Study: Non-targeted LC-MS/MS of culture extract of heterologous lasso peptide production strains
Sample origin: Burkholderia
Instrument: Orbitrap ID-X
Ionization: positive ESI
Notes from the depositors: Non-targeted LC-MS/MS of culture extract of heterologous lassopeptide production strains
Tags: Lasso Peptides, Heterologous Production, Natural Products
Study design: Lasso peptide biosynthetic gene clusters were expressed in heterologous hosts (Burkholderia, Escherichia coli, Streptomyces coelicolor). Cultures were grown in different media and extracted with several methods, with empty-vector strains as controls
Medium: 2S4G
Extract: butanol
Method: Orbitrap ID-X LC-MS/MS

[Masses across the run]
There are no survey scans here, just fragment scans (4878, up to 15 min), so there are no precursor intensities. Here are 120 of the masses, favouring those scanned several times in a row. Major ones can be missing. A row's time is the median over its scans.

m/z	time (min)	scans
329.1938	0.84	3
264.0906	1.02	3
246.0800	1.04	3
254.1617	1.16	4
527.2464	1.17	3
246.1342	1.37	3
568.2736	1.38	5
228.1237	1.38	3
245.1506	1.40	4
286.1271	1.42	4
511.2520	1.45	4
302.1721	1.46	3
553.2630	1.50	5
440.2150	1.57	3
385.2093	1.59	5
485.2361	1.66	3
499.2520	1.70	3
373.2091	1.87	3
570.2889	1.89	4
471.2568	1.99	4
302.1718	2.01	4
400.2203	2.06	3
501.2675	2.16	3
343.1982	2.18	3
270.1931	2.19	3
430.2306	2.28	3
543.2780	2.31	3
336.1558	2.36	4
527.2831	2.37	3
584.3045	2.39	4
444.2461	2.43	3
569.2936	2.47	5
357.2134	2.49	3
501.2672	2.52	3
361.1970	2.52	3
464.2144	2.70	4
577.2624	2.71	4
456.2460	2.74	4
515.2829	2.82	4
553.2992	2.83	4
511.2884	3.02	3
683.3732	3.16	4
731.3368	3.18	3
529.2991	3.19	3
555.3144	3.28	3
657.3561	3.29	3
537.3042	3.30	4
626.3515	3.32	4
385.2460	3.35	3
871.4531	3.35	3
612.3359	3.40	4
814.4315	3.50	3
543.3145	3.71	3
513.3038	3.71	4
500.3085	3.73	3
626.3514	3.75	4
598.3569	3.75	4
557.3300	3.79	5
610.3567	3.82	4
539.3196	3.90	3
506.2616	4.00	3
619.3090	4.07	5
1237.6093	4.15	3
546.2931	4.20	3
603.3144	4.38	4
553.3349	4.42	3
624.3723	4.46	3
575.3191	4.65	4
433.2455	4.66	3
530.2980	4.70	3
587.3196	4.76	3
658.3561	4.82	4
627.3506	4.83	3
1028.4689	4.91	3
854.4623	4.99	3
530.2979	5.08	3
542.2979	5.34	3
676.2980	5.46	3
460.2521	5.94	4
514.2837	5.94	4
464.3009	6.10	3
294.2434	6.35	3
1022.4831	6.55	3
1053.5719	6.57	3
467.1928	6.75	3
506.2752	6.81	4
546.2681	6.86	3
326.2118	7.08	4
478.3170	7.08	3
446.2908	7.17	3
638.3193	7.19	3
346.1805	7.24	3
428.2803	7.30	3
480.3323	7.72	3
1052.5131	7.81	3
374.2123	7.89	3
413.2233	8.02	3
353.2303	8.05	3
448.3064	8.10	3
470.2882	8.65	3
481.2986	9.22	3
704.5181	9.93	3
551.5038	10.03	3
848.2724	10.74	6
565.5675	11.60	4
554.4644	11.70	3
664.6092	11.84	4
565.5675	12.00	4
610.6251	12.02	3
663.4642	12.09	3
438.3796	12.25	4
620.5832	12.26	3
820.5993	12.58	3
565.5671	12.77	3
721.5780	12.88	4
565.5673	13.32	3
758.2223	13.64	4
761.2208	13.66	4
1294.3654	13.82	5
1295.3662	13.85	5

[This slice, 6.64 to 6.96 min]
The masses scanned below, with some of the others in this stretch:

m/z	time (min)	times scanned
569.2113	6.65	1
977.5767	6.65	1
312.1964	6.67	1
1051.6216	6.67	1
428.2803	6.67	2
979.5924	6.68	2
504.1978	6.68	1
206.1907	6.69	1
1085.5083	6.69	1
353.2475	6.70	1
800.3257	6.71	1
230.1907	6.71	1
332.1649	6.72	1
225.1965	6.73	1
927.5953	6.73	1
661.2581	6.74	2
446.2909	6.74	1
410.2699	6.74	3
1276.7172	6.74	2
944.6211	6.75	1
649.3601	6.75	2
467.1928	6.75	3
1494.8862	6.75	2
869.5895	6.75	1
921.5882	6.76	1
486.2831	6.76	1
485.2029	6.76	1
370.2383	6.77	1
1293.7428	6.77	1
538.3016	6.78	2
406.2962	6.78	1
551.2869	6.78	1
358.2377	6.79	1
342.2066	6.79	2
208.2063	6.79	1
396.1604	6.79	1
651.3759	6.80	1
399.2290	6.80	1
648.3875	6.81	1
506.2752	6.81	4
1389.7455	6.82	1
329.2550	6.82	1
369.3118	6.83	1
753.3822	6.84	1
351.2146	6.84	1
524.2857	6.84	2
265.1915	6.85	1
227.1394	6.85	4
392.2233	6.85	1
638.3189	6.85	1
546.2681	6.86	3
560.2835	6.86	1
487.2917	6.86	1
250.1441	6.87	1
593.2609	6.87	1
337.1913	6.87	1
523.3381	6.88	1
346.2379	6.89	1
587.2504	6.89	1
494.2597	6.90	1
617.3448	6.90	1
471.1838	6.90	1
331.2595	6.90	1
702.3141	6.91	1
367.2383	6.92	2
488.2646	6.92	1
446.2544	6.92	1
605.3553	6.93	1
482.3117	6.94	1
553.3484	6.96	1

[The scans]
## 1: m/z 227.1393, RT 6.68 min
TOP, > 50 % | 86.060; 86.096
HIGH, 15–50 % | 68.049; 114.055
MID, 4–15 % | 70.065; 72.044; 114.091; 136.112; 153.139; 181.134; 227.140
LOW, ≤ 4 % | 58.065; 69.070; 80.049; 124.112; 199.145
cyclo(L-Leu-L-4-Hyp), C11H18N2O3, [M+H]+, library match (level 2). SMILES CC(C)CC1NC(=O)C2CC(O)CN2C1=O Isomers are not excluded.
Fragment ions:
68.049 C4H6N+
86.060 C4H8NO+
86.096 C5H12N+
114.055 C5H8NO2+
114.091 C6H12NO+
136.112 C9H14N+ (loss of C2H5NO3)
153.139 C9H17N2+ (loss of C2H2O3)
181.134 C10H17N2O+ (loss of CH2O2)
199.145 C10H19N2O2+ (loss of CO)
227.140 C11H19N2O3+ precursor

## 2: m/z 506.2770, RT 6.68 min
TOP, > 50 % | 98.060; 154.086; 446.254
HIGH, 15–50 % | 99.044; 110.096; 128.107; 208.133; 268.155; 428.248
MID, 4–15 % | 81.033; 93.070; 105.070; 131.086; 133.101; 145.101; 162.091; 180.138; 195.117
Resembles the [M+H-2H2O]+ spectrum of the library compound (CC(=O)OC(C)C=CC(=O)NC1CC(C)C(CC=C(C)C=CC2OC(C)(O)CC3(CO3)C2O)OC1C, m/z 472.2694); the precursor differs by +H2O2. (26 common, 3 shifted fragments) That gives C27H40NO8+. The link is tentative.
Fragment ions:
81.033 C5H5O+
93.070 C7H9+
98.060 C5H8NO+
99.044 C5H7O2+
105.070 C8H9+
110.096 C7H12N+
128.107 C7H14NO+
131.086 C10H11+
145.101 C11H13+
154.086 C8H12NO2+
162.091 C10H12NO+
180.138 C11H18NO+
195.117 C15H15+
208.133 C12H18NO2+
268.155 C14H22NO4+
446.254 C25H36NO6+ (loss of C2H4O2)

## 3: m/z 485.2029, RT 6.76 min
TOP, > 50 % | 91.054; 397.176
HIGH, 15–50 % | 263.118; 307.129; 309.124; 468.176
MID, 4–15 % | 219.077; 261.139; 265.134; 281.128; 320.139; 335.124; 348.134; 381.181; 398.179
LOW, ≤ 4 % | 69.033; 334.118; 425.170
The ion is C24H29N4O7+.
Fragment ions:
91.054 C7H7+
219.077 C11H11N2O3+
261.139 C18H17N2+
263.118 C17H15N2O+
265.134 C17H17N2O+
281.128 C17H17N2O2+
307.129 C15H19N2O5+
309.124 C18H17N2O3+
320.139 C19H18N3O2+
335.124 C16H19N2O6+
348.134 C20H18N3O3+
381.181 C22H25N2O4+
397.176 C22H25N2O5+ (loss of C2H4N2O2)
468.176 C24H26N3O7+ (loss of NH3)

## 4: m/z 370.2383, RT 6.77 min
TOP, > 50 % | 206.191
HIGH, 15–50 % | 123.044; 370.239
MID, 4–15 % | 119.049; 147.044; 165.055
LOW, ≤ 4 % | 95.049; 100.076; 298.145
The ion is C23H32NO3+.
Fragment ions:
119.049 C8H7O+
123.044 C7H7O2+
147.044 C9H7O2+
165.055 C9H9O3+
206.191 C14H24N+
370.239 C23H32NO3+ precursor

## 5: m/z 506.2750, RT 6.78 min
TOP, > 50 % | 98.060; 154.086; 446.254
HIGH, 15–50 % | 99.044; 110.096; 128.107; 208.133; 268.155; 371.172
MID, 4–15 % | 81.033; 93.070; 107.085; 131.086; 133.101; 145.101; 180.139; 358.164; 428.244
C27H40NO8+; most likely C27H39NO8 as [M+H]+. No structure assigned.
Fragment ions:
81.033 C5H5O+
93.070 C7H9+
98.060 C5H8NO+
99.044 C5H7O2+
107.085 C8H11+
110.096 C7H12N+
128.107 C7H14NO+
131.086 C10H11+
133.101 C10H13+
145.101 C11H13+
154.086 C8H12NO2+
180.139 C11H18NO+
208.133 C12H18NO2+
268.155 C14H22NO4+
358.164 C20H24NO5+
371.172 C21H25NO5+•
428.244 C25H34NO5+ (loss of C2H6O3)
446.254 C25H36NO6+ (loss of C2H4O2)

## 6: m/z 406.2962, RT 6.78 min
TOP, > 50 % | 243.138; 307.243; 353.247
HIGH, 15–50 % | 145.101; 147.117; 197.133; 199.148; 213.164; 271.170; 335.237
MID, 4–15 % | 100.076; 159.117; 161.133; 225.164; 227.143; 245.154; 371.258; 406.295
The ion is C24H40NO4+. Class: Steroids and steroid derivatives.
Fragment ions:
100.076 C5H10NO+
145.101 C11H13+
147.117 C11H15+
159.117 C12H15+
161.133 C12H17+
197.133 C15H17+
199.148 C15H19+
213.164 C16H21+
245.154 C16H21O2+
307.243 C23H31+
335.237 C24H31O+
353.247 C24H33O2+ (loss of 2 H2O + NH3)
371.258 C24H35O3+ (loss of H2O + NH3)
406.295 C24H40NO4+ precursor

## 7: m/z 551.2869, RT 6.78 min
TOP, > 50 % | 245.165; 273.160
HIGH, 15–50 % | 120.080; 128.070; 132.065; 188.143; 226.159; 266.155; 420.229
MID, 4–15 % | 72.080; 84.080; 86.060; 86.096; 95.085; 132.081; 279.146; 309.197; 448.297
By mass alone: 132.081 C9H10N+, 132.065 C5H10NO3+, 128.070 C6H10NO2+, 120.080 C8H10N+, 95.085 C7H11+, 86.096 C5H12N+, 86.060 C4H8NO+, 84.080 C5H10N+, 72.080 C4H10N+. Often a marker: 120.080 (phenylalanine immonium); isomers are possible. Tentative formulas, best first: C30H39N4O6+ 0.10.

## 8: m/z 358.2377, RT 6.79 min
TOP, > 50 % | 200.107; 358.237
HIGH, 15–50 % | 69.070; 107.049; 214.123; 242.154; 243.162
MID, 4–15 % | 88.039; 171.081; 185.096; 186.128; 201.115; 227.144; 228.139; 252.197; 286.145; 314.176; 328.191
C22H32NO3+ fits the precursor's mass; [M+H]+ of C22H31NO3. Structure not assigned.
Fragment ions:
69.070 C5H9+
88.039 C3H6NO2+
107.049 C7H7O+
171.081 C12H11O+
185.096 C13H13O+
186.128 C13H16N+
200.107 C13H14NO+
201.115 C13H15NO+•
214.123 C14H16NO+
227.144 C16H19O+
228.139 C15H18NO+
242.154 C16H20NO+
243.162 C16H21NO+•
252.197 C15H26NO2+
286.145 C17H20NO3+ (loss of C5H12)
314.176 C19H24NO3+ (loss of C3H8)
328.191 C20H26NO3+ (loss of C2H6)
358.237 C22H32NO3+ precursor

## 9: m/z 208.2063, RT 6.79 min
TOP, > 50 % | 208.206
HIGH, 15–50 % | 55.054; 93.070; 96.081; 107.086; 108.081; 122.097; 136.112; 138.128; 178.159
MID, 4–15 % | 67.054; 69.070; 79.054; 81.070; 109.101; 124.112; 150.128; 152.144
The ion is C14H26N+.
Fragment ions:
55.054 C4H7+
67.054 C5H7+
69.070 C5H9+
79.054 C6H7+
81.070 C6H9+
93.070 C7H9+
96.081 C6H10N+
107.086 C8H11+
108.081 C7H10N+
109.101 C8H13+ (loss of C6H13N)
122.097 C8H12N+ (loss of C6H14)
124.112 C8H14N+ (loss of C6H12)
136.112 C9H14N+ (loss of C5H12)
138.128 C9H16N+ (loss of C5H10)
150.128 C10H16N+ (loss of C4H10)
152.144 C10H18N+ (loss of C4H8)
178.159 C12H20N+ (loss of C2H6)
208.206 C14H26N+ precursor

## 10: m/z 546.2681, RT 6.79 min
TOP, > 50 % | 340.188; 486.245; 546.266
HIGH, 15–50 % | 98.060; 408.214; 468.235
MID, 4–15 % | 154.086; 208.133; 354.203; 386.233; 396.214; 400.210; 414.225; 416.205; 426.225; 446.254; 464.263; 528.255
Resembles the [M+Na]+ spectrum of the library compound (CC(=O)OC(C)C=CC(=O)NC1CC(C)C(CC=C(C)C=CC2OC(C)(O)CC3(CO3)C2O)OC1C, m/z 530.2724); the precursor differs by +O. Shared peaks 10, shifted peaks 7. So [M+Na]+ of C27H41NO9. The formula is firmer than the structure.
Fragment ions:
98.060 C5H8NO+
154.086 C8H12NO2+
208.133 C12H18NO2+
340.188 C19H27NNaO3+
354.203 C20H29NNaO3+
396.214 C22H31NNaO4+
400.210 C21H31NNaO5+
416.205 C21H31NNaO6+
426.225 C23H33NNaO5+
446.254 C25H36NO6+
468.235 C25H35NNaO6+ (loss of C2H6O3)
486.245 C25H37NNaO7+ (loss of C2H4O2)
546.266 C27H41NNaO9+ precursor

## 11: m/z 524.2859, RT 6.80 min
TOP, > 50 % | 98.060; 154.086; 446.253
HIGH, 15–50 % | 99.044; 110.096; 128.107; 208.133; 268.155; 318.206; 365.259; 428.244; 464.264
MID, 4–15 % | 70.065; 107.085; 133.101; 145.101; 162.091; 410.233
Elutes with scan 10, and together they fit one molecule, C27H41NO9, as [M+Na]+ there and [M+H]+ here. So this ion is probably C27H42NO9+.
Fragment ions:
70.065 C4H8N+
98.060 C5H8NO+
99.044 C5H7O2+
107.085 C8H11+
110.096 C7H12N+
128.107 C7H14NO+
133.101 C10H13+
145.101 C11H13+
154.086 C8H12NO2+
162.091 C10H12NO+
208.133 C12H18NO2+
268.155 C14H22NO4+
318.206 C19H28NO3+
410.233 C25H32NO4+
428.244 C25H34NO5+
446.253 C25H36NO6+ (loss of C2H6O3)
464.264 C25H38NO7+ (loss of C2H4O2)
Chance of each structure:
CC(=O)OC(C)C=CC(=O)NC1CC(C)C(CC=C(C)C=CC2OC(C)(O)C(O)C3(CO3)C2O)OC1C as [M+H]+: 0.18
CC(=O)OC(C)C=CC(=O)NC1CC(C)C(CC=C(C)C=CC2OC(C)(O)C(O)C(O)(CO)C2O)OC1C as [M+H-H2O]+: 0.09
none of these: 0.73

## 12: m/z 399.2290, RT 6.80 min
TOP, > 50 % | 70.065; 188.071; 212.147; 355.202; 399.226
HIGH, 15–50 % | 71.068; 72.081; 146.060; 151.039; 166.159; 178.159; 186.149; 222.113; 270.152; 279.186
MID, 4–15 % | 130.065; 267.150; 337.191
Best ion formula, uncertain: C23H31N2O4+.
Fragment ions:
70.065 C4H8N+
72.081 C4H10N+
130.065 C9H8N+
146.060 C9H8NO+
151.039 C8H7O3+
166.159 C11H20N+
178.159 C12H20N+
186.149 C10H20NO2+
188.071 C11H10NO2+
222.113 C12H16NO3+
267.150 C17H19N2O+
279.186 C19H23N2+
337.191 C21H25N2O2+ (loss of C2H6O2)
355.202 C21H27N2O3+ (loss of C2H4O)
399.226 C23H31N2O4+ precursor

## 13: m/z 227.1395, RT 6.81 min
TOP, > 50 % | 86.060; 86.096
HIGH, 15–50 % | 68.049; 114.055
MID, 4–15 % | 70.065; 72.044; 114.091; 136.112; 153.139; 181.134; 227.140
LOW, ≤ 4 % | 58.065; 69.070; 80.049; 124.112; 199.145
[M+H]+ of cyclo(L-Leu-L-4-Hyp) (C11H18N2O3); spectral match. CC(C)CC1NC(=O)C2CC(O)CN2C1=O Regioisomers cannot be ruled out by MS2.
Fragment ions:
58.065 C3H8N+
68.049 C4H6N+
69.070 C5H9+
70.065 C4H8N+
72.044 C3H6NO+
80.049 C5H6N+
86.060 C4H8NO+
86.096 C5H12N+
114.055 C5H8NO2+
114.091 C6H12NO+
124.112 C8H14N+
136.112 C9H14N+ (loss of C2H5NO3)
153.139 C9H17N2+ (loss of C2H2O3)
181.134 C10H17N2O+ (loss of CH2O2)
199.145 C10H19N2O2+ (loss of CO)
227.140 C11H19N2O3+ precursor

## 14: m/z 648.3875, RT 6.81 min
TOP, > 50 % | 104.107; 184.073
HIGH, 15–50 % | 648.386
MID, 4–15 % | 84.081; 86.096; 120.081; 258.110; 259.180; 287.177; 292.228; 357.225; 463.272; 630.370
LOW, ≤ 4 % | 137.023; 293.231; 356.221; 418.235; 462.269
By mass alone: 104.107 C5H14NO+, 86.096 C5H12N+, 84.081 C5H10N+. Often a marker: 104.107 (choline); isomers are possible.

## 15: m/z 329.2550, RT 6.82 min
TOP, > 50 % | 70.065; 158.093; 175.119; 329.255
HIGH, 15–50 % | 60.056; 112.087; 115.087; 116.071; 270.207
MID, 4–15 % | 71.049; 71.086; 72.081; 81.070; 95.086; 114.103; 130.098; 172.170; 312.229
Neutral formula C16H32N4O3 ([M+H]+); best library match C10:0 N-Acyl Arginine, SMILES CCCCCCCCCC(=O)NC(CCCN=C(N)N)C(=O)O. Isomers are not excluded.
Fragment ions:
70.065 C4H8N+
71.049 C4H7O+
71.086 C5H11+
72.081 C4H10N+
81.070 C6H9+
95.086 C7H11+
112.087 C5H10N3+
114.103 C5H12N3+
115.087 C5H11N2O+
116.071 C5H10NO2+
130.098 C5H12N3O+
158.093 C6H12N3O2+
172.170 C10H22NO+
175.119 C6H15N4O2+
270.207 C15H28NO3+ (loss of CH5N3)
312.229 C16H30N3O3+ (loss of NH3)
329.255 C16H33N4O3+ precursor

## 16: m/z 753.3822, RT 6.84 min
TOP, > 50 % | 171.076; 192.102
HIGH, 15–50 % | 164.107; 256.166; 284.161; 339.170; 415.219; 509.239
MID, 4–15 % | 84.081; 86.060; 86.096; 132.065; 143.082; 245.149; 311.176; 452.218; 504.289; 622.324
By mass alone: 171.076 C7H11N2O3+, 164.107 C10H14NO+, 143.082 C6H11N2O2+, 132.065 C5H10NO3+, 86.096 C5H12N+, 86.060 C4H8NO+.

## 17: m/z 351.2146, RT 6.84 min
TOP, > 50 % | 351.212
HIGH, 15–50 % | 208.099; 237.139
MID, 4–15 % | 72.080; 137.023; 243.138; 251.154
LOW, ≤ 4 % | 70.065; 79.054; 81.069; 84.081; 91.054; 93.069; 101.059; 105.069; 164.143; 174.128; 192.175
By mass alone: 174.128 C12H16N+, 93.069 C7H9+, 91.054 C7H7+, 84.081 C5H10N+, 81.069 C6H9+, 79.054 C6H7+, 72.080 C4H10N+, 70.065 C4H8N+. Often a marker: 91.054 (benzyl or tropylium); isomers are possible.

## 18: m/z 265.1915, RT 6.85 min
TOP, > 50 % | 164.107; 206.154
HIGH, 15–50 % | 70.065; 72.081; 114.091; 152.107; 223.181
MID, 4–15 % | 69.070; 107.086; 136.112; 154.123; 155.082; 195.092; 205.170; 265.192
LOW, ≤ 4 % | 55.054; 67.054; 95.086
The ion is C15H25N2O2+.
Fragment ions:
69.070 C5H9+
70.065 C4H8N+
72.081 C4H10N+
107.086 C8H11+
114.091 C6H12NO+
136.112 C9H14N+
152.107 C9H14NO+
154.123 C9H16NO+
155.082 C7H11N2O2+
164.107 C10H14NO+
205.170 C13H21N2+ (loss of C2H4O2)
206.154 C13H20NO+ (loss of C2H5NO)
223.181 C13H23N2O+ (loss of C2H2O)
265.192 C15H25N2O2+ precursor

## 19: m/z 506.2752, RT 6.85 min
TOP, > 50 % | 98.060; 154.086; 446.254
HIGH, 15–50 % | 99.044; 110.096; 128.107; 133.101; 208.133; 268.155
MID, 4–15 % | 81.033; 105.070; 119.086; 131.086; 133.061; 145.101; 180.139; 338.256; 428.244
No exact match. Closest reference: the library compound, CC(=O)OC(C)C=CC(=O)NC1CC(C)C(CC=C(C)C=CC2OC(C)(O)CC3(CO3)C2O)OC1C ([M+H-H2O]+ 490.2799), shifted by +15.9949 (+O). 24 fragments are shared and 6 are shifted. Ion formula C27H40NO8+. The scaffold is a hypothesis.
Fragment ions:
81.033 C5H5O+
98.060 C5H8NO+
99.044 C5H7O2+
105.070 C8H9+
110.096 C7H12N+
119.086 C9H11+
128.107 C7H14NO+
131.086 C10H11+
133.101 C10H13+
145.101 C11H13+
154.086 C8H12NO2+
180.139 C11H18NO+
208.133 C12H18NO2+
268.155 C14H22NO4+
428.244 C25H34NO5+ (loss of C2H6O3)
446.254 C25H36NO6+ (loss of C2H4O2)

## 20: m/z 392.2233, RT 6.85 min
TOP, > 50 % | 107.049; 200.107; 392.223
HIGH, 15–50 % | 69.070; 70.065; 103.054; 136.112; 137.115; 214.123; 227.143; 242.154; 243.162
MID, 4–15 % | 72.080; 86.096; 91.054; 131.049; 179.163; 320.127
Tentative formulas, best first: C25H30NO3+ 0.83. Under C25H30NO3+: fragments: 320.127 C20H18NO3+, 242.154 C16H20NO+, 227.143 C16H19O+, 214.123 C14H16NO+, 200.107 C13H14NO+, 136.112 C9H14N+, 131.049 C9H7O+, 107.049 C7H7O+, 103.054 C8H7+, 91.054 C7H7+, 86.096 C5H12N+, 72.080 C4H10N+, 70.065 C4H8N+, 69.070 C5H9+.

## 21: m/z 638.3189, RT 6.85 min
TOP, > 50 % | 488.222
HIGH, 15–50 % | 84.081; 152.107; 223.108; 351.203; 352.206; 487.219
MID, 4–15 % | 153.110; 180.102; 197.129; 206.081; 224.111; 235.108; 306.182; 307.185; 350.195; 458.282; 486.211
C33H44N5O8+; most likely C33H43N5O8 as [M+H]+. No structure assigned. A better scan would help confirm this.
Fragment ions:
84.081 C5H10N+
152.107 C9H14NO+
180.102 C10H14NO2+
197.129 C10H17N2O2+
206.081 C11H12NO3+
223.108 C11H15N2O3+
235.108 C12H15N2O3+
306.182 C16H24N3O3+
352.206 C26H26N+
487.219 C24H31N4O7+
488.222 C31H28N4O2+•

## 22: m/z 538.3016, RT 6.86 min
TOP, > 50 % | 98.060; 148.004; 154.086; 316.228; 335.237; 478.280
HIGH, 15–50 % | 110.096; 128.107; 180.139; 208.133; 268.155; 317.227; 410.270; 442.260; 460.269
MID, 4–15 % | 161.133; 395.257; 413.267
C28H44NO9+; most likely C28H43NO9 as [M+H]+. No structure assigned.
Fragment ions:
98.060 C5H8NO+
110.096 C7H12N+
128.107 C7H14NO+
154.086 C8H12NO2+
161.133 C12H17+
180.139 C11H18NO+
208.133 C12H18NO2+
268.155 C14H22NO4+
316.228 C20H30NO2+
395.257 C26H35O3+
410.270 C26H36NO3+
442.260 C26H36NO5+
460.269 C26H38NO6+ (loss of C2H6O3)
478.280 C26H40NO7+ (loss of C2H4O2)
Chance of each structure for C28H43NO9 [M+H]+:
CC(=O)OC(C)C=CC(=O)NC1CC(C)C(CC=C(C)C=CC2CC(O)(CO)CC(CC(=O)O)O2)OC1C (in silico): 0.06
CCC(=O)OC(C)C=CC(=O)NC1CC(C)C(CC=C(C)C=CC2OC(C)(O)C(O)C3(CO3)C2O)OC1C: 0.06
CC(=O)OC(C)C=CC(=O)NC1CC(C)C(CC=C(C)C=CC2OC(CC(=O)O)CC(CO)C2O)OC1C: 0.04
none of these: 0.84

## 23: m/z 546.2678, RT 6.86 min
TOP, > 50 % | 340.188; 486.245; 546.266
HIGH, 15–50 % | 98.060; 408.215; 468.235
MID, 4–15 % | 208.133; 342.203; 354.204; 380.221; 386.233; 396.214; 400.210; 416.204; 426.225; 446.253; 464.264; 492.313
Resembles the [M+Na]+ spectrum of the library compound (CC(=O)OC(C)C=CC(=O)NC1CC(C)C(CC=C(C)C=CC2OC(C)(O)CC3(CO3)C2O)OC1C, m/z 530.2724); the precursor differs by +O. 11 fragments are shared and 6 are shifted. Likely C27H41NO9, observed as [M+Na]+. The link is tentative.
Fragment ions:
98.060 C5H8NO+
208.133 C12H18NO2+
340.188 C19H27NNaO3+
342.203 C19H29NNaO3+
354.204 C20H29NNaO3+
380.221 C22H31NNaO3+
396.214 C22H31NNaO4+
400.210 C21H31NNaO5+
416.204 C21H31NNaO6+
426.225 C23H33NNaO5+
468.235 C25H35NNaO6+ (loss of C2H6O3)
486.245 C25H37NNaO7+ (loss of C2H4O2)
546.266 C27H41NNaO9+ precursor

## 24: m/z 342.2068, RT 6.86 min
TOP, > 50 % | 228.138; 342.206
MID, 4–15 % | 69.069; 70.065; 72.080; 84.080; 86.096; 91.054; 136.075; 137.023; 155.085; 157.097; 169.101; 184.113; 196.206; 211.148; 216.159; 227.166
The ion is C21H28NO3+.
Fragment ions:
69.069 C5H9+
70.065 C4H8N+
72.080 C4H10N+
84.080 C5H10N+
86.096 C5H12N+
91.054 C7H7+
136.075 C8H10NO+
137.023 C7H5O3+
155.085 C12H11+
169.101 C13H13+
184.113 C13H14N+
211.148 C16H19+
227.166 C16H21N+•
228.138 C15H18NO+
342.206 C21H28NO3+ precursor

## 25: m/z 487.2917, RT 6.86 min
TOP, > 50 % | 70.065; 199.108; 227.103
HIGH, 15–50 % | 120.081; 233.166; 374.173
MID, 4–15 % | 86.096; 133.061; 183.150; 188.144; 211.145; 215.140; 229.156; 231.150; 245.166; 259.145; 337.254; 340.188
By mass alone: 120.081 C8H10N+, 86.096 C5H12N+, 70.065 C4H8N+. Often a marker: 120.081 (phenylalanine immonium), 70.065 (proline immonium); isomers are possible. Tentative formulas, best first: C26H39N4O5+ 0.08.

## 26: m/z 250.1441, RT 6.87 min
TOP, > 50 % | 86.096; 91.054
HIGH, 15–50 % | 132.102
The ion is C14H20NO3+.
Fragment ions:
86.096 C5H12N+
91.054 C7H7+
132.102 C6H14NO2+

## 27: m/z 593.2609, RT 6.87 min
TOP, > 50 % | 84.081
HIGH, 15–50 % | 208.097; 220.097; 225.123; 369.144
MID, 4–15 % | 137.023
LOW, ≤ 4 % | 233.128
Best formula C34H35F3N2O4 as [M+H]+; not identified further.
Fragment ions:
84.081 C5H10N+
137.023 C7H5O3+
208.097 C11H14NO3+
220.097 C12H14NO3+
225.123 C11H17N2O3+
369.144 C26H19F2+

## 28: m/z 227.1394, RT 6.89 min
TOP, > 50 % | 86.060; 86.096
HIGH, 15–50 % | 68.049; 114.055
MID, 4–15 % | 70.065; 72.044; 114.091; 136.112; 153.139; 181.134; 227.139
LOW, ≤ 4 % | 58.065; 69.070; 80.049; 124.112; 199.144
[M+H]+ of cyclo(L-Leu-L-4-Hyp) (C11H18N2O3); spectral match. CC(C)CC1NC(=O)C2CC(O)CN2C1=O A positional isomer or stereoisomer could give the same spectrum.
Fragment ions:
58.065 C3H8N+
68.049 C4H6N+
69.070 C5H9+
70.065 C4H8N+
72.044 C3H6NO+
80.049 C5H6N+
86.060 C4H8NO+
86.096 C5H12N+
114.055 C5H8NO2+
114.091 C6H12NO+
124.112 C8H14N+
136.112 C9H14N+ (loss of C2H5NO3)
153.139 C9H17N2+ (loss of C2H2O3)
181.134 C10H17N2O+ (loss of CH2O2)
199.144 C10H19N2O2+ (loss of CO)
227.139 C11H19N2O3+ precursor

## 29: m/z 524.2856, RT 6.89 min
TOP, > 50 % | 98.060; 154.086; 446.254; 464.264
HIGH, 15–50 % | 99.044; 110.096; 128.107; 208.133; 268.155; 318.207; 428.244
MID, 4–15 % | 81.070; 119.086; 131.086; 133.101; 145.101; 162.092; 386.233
Comes out with scan 10, and together they fit one molecule, C27H41NO9, as [M+Na]+ there and [M+H]+ here. So this ion is probably C27H42NO9+.
Fragment ions:
81.070 C6H9+
98.060 C5H8NO+
99.044 C5H7O2+
110.096 C7H12N+
119.086 C9H11+
128.107 C7H14NO+
131.086 C10H11+
133.101 C10H13+
145.101 C11H13+
154.086 C8H12NO2+
162.092 C10H12NO+
208.133 C12H18NO2+
268.155 C14H22NO4+
318.207 C19H28NO3+
428.244 C25H34NO5+
446.254 C25H36NO6+ (loss of C2H6O3)
464.264 C25H38NO7+ (loss of C2H4O2)

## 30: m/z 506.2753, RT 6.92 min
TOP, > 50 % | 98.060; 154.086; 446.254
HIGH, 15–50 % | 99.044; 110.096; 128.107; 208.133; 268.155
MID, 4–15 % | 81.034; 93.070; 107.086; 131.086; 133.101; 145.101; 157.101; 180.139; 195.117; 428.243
Level 3: related to the [M+H-2H2O]+ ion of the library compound, CC(=O)OC(C)C=CC(=O)NC1CC(C)C(CC=C(C)C=CC2OC(C)(O)CC3(CO3)C2O)OC1C, with +H2O2 (+34.0055 Da). (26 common, 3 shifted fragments) That gives C27H40NO8+. The formula is firmer than the structure.
Fragment ions:
81.034 C5H5O+
93.070 C7H9+
98.060 C5H8NO+
99.044 C5H7O2+
110.096 C7H12N+
128.107 C7H14NO+
131.086 C10H11+
145.101 C11H13+
154.086 C8H12NO2+
157.101 C12H13+
180.139 C11H18NO+
195.117 C15H15+
208.133 C12H18NO2+
268.155 C14H22NO4+
428.243 C25H34NO5+ (loss of C2H6O3)
446.254 C25H36NO6+ (loss of C2H4O2)

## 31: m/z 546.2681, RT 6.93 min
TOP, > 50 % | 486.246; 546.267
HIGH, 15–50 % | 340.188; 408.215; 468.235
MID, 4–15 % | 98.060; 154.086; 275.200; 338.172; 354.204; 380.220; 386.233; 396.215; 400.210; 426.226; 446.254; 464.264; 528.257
C27H41NNaO9+; most likely C27H41NO9 as [M+Na]+. No structure assigned.
Fragment ions:
98.060 C5H8NO+
154.086 C8H12NO2+
275.200 C18H27O2+
338.172 C19H25NNaO3+
340.188 C19H27NNaO3+
354.204 C20H29NNaO3+
380.220 C22H31NNaO3+
386.233 C23H32NO4+
396.215 C22H31NNaO4+
400.210 C21H31NNaO5+
408.215 C23H31NNaO4+
446.254 C25H36NO6+
464.264 C25H38NO7+ (loss of C2H3NaO2)
468.235 C25H35NNaO6+ (loss of C2H6O3)
486.246 C25H37NNaO7+ (loss of C2H4O2)
528.257 C27H39NNaO8+ (loss of H2O)
546.267 C27H41NNaO9+ precursor
Chance of each structure for C27H41NO9 [M+Na]+:
CC(=O)OC(C)C=CC(=O)NC1CC(C)C(CC=C(C)C=CC2OC(C)(O)C(O)C3(CO3)C2O)OC1C: 0.28
none of these: 0.72

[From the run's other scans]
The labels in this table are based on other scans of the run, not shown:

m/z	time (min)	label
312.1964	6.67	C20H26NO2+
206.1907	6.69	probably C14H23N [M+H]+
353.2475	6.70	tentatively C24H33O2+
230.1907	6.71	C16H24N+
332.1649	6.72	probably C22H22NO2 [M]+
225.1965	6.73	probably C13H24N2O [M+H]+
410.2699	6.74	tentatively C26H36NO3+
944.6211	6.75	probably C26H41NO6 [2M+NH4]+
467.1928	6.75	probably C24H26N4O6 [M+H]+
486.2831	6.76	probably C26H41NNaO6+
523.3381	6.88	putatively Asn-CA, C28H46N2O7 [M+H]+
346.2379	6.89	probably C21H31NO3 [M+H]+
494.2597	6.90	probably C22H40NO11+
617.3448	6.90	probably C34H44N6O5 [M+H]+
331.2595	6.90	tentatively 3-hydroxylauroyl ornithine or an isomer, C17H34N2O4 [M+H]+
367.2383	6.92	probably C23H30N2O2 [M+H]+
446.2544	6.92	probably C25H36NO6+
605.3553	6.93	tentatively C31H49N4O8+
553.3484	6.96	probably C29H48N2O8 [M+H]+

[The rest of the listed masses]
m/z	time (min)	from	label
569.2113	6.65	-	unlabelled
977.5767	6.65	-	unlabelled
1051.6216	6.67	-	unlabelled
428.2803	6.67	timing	probably [M+H-2H2O]+ of the molecule that gives 944.6211 (C26H41NO6)
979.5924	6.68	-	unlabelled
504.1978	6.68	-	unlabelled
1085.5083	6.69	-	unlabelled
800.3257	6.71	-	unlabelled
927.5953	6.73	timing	probably [2M+H]+ of the molecule that gives 944.6211 (C26H41NO6)
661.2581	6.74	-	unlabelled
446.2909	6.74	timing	probably [M+H-H2O]+ of the molecule that gives 944.6211 (C26H41NO6)
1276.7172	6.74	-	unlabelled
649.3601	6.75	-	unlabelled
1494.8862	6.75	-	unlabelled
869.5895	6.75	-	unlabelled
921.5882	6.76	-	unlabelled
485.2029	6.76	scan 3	C24H29N4O7+
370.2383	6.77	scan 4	C23H32NO3+
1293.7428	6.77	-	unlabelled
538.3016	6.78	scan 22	probably C28H43NO9 [M+H]+
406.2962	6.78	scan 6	C24H40NO4+
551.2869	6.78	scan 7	unlabelled
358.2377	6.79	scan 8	probably C22H31NO3 [M+H]+
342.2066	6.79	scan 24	C21H28NO3+
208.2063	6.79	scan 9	C14H26N+
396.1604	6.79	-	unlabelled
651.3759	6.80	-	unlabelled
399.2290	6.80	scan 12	tentatively C23H31N2O4+
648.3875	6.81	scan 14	unlabelled
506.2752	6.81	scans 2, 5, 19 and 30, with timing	probably [M+H-H2O]+ of the molecule that gives 524.2857 (C27H41NO9)
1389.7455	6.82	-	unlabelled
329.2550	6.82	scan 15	putatively C10:0 N-Acyl Arginine, C16H32N4O3 [M+H]+
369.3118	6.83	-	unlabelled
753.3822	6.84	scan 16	unlabelled
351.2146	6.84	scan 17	unlabelled
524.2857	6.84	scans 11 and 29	probably C27H41NO9 [M+H]+
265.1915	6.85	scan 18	C15H25N2O2+
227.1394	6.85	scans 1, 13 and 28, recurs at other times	putatively cyclo(L-Leu-L-4-Hyp) or an isomer, C11H18N2O3 [M+H]+ (perhaps background, or a peak's tail)
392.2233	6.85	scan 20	unlabelled
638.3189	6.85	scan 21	probably C33H43N5O8 [M+H]+
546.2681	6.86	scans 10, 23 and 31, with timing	probably [M+Na]+ of the molecule that gives 524.2857 (C27H41NO9)
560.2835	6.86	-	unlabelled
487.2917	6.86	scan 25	unlabelled
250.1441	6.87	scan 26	C14H20NO3+
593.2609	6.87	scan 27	probably C34H35F3N2O4 [M+H]+
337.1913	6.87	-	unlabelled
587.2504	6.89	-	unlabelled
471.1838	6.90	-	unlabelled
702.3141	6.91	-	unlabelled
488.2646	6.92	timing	probably [M+H-2H2O]+ of the molecule that gives 524.2857 (C27H41NO9)
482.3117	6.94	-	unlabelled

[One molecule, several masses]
- At 6.75 min, 4 masses probably come from one molecule, C26H41NO6: 944.6211 [2M+NH4]+, 446.2909 [M+H-H2O]+, 428.2803 [M+H-2H2O]+ and 927.5953 [2M+H]+.
- At 6.84 min, 4 masses probably come from one molecule, C27H41NO9: 524.2857 [M+H]+, 546.2681 [M+Na]+, 506.2752 [M+H-H2O]+ and 488.2646 [M+H-2H2O]+.